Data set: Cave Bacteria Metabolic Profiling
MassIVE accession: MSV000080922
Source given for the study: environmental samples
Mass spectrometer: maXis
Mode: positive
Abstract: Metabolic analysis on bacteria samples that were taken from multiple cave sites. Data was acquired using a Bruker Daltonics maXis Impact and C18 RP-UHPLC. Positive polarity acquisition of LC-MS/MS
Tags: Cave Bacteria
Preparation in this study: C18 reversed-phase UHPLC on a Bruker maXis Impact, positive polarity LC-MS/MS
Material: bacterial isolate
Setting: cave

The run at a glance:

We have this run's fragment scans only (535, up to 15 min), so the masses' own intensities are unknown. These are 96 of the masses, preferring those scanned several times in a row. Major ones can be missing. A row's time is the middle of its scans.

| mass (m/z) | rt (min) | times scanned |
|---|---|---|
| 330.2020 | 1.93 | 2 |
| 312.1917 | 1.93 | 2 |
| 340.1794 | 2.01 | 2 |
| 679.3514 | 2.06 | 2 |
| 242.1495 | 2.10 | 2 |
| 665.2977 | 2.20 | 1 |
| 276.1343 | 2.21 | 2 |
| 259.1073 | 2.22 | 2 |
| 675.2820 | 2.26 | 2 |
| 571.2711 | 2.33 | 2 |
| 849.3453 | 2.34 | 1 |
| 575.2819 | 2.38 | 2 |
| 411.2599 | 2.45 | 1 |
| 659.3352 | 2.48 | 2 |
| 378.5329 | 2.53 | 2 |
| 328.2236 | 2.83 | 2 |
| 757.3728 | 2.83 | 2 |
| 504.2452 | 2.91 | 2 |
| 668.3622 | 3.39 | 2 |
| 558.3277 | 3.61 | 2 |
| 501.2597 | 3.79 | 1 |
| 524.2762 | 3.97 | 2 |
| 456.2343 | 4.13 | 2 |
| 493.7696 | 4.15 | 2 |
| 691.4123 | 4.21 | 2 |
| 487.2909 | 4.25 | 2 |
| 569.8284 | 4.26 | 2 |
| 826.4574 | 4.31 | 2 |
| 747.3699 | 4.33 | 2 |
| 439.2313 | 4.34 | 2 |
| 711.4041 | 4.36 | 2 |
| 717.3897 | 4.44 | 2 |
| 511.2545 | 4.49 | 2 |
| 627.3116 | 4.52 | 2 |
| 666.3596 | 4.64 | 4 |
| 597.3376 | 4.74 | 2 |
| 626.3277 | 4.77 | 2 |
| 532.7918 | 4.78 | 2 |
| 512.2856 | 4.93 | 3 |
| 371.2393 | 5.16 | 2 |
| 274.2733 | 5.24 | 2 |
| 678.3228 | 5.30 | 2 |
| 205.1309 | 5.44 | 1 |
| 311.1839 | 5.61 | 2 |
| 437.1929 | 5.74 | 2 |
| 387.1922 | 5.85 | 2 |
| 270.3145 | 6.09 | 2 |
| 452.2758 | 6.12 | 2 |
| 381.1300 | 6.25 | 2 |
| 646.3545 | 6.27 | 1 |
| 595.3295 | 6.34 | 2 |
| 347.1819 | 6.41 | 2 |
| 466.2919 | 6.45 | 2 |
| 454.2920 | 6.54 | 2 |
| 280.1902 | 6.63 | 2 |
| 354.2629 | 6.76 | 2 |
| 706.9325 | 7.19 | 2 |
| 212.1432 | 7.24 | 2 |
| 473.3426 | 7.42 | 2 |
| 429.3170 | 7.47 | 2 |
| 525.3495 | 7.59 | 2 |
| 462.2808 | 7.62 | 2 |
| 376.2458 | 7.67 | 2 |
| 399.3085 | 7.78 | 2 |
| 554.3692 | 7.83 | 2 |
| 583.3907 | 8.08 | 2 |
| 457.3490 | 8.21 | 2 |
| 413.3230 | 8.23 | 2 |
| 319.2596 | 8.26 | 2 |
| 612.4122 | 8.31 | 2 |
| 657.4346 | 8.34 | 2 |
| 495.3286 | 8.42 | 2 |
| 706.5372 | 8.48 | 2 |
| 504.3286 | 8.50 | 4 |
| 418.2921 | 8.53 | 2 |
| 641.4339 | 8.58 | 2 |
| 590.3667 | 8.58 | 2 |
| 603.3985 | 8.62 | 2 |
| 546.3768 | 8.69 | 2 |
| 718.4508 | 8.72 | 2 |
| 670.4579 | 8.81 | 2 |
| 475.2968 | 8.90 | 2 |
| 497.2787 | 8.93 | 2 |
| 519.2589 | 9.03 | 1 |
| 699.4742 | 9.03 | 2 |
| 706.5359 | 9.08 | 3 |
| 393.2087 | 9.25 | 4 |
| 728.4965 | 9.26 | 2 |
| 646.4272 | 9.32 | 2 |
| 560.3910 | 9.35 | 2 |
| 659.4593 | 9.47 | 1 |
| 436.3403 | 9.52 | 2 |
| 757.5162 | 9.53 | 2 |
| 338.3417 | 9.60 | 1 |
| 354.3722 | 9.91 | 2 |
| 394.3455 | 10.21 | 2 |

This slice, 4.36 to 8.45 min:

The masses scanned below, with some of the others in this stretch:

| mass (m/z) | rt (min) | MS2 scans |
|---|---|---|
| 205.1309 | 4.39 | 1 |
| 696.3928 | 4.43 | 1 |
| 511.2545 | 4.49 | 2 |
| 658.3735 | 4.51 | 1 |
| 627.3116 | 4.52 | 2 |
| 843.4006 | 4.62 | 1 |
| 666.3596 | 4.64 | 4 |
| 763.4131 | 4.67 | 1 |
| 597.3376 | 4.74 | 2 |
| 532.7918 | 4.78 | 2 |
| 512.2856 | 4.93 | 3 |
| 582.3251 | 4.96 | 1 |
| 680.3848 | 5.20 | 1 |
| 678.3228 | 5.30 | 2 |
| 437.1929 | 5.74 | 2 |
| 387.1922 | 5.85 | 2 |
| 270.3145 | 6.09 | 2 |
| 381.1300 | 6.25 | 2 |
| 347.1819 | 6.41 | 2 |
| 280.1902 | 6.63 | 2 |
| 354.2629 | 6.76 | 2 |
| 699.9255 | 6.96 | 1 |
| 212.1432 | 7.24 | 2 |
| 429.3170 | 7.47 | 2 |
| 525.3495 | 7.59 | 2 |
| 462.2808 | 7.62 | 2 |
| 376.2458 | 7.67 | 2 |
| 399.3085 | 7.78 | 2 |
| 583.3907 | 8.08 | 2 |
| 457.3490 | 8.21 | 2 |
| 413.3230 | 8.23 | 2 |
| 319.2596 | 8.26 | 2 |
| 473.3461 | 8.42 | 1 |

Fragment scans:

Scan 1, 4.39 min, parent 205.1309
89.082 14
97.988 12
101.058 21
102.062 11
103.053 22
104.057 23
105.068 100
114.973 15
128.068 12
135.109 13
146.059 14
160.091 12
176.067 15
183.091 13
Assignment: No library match. No formula scored well. Neutral losses: C3H9N to 146.059.

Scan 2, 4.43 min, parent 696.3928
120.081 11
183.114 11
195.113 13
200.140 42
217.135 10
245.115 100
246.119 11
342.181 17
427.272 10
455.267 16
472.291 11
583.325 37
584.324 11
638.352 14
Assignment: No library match. No formula scored well.

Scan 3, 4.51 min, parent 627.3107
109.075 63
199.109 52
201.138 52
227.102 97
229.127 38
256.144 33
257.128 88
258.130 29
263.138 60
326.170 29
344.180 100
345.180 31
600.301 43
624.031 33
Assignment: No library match. No formula scored well. Neutral losses: HCN to 600.301.

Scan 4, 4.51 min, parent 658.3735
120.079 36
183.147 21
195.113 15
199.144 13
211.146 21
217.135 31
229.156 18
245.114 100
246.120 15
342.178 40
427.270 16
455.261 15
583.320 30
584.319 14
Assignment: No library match. No formula scored well.

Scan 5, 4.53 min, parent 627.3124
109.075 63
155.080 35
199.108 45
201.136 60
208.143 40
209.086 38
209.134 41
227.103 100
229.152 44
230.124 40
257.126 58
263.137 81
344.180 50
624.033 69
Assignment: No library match. No formula scored well.

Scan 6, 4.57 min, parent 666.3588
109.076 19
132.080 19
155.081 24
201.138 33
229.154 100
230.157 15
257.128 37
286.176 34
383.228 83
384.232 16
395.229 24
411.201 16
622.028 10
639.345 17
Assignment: Ion C34H48N7O7+, likely [M+H]+ of C34H47N7O7; structure open. Estimated probability 0.77.
Annotated peaks:
639.345 C33H47N6O7+ loss of HCN
257.128 C15H17N2O2+
229.154 C11H21N2O3+
201.138 C13H17N2+
155.081 C7H11N2O2+
132.080 C9H10N+
109.076 C6H9N2+

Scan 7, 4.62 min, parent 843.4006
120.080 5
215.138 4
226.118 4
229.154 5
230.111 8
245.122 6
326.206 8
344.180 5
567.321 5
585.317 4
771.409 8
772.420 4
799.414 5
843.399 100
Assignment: Best ion formula, uncertain: C41H56N8NaO10+. Another ion of the same compound would help confirm this. Estimated probability 0.68.
Annotated peaks:
843.399 precursor
799.414 C40H56N8NaO8+ loss of CO2

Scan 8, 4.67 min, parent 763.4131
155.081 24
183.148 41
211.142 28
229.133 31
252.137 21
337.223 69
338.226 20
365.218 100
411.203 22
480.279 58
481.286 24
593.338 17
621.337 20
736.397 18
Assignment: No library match. No formula scored well. Neutral losses: HCN to 736.397.

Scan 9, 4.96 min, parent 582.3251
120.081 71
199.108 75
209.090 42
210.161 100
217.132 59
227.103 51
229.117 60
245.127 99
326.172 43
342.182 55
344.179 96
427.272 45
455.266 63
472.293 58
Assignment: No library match. No formula scored well.

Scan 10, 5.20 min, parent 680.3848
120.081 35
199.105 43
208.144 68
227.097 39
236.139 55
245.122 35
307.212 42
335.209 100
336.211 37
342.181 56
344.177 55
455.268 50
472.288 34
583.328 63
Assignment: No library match. No formula scored well.

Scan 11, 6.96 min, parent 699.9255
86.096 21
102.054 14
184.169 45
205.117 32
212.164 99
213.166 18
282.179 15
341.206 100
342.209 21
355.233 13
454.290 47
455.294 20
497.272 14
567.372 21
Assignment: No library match. No formula scored well. By mass alone: 102.054 C4H8NO2+, 86.096 C5H12N+.

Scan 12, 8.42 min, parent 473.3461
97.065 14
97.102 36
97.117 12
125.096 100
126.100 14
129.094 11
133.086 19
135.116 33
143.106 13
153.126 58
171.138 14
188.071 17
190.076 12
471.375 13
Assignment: Best ion formula, uncertain: C26H49O7+. Estimated probability 0.58.
Candidates for C26H48O7 [M+H]+, with the chance of each:
2,2-dicyclohexyl-1,4,7,10,13,16,19-heptaoxacyclohenicosane, C1CCC(C2(C3CCCCC3)COCCOCCOCCOCCOCCOCCO2)CC1, p=0.38
CCCCCCCCCCCC(=O)OC(CO)COC(=O)CCCCCCCC(=O)OCC, p=0.04
other, p=0.58
Annotated peaks:
171.138 C10H19O2+
153.126 C10H17O+
143.106 C8H15O2+
135.116 C10H15+
125.096 C8H13O+
97.102 C7H13+
97.065 C6H9O+

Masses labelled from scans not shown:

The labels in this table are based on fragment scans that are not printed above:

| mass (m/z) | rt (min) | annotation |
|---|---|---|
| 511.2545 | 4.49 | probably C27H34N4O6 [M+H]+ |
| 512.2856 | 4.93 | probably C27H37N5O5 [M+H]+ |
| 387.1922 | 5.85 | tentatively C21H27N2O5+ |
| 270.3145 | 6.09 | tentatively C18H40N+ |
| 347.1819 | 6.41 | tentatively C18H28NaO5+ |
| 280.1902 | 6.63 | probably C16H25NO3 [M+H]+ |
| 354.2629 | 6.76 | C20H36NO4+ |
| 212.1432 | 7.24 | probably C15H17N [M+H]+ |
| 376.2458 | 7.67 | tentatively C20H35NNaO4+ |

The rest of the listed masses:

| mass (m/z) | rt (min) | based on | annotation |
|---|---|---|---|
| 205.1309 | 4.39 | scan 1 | no label |
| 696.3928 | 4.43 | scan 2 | no label |
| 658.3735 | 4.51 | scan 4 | no label |
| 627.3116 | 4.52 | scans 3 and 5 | no label |
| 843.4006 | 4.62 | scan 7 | tentatively C41H56N8NaO10+ |
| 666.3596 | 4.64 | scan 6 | probably C34H47N7O7 [M+H]+ |
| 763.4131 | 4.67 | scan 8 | no label |
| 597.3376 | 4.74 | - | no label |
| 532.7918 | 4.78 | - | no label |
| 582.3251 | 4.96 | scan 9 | no label |
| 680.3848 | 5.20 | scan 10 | no label |
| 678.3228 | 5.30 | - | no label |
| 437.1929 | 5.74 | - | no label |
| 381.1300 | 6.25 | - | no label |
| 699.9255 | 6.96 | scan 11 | no label |
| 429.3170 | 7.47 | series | likely an ethoxylated polymer, one of a series with steps of C2H4O |
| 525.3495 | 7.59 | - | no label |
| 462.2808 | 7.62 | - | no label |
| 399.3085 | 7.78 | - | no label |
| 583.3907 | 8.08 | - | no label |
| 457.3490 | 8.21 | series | likely an ethoxylated polymer, one of a series with steps of C2H4O |
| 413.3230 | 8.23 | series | likely an ethoxylated polymer, one of a series with steps of C2H4O |
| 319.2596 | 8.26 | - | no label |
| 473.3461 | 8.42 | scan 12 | tentatively C26H49O7+ |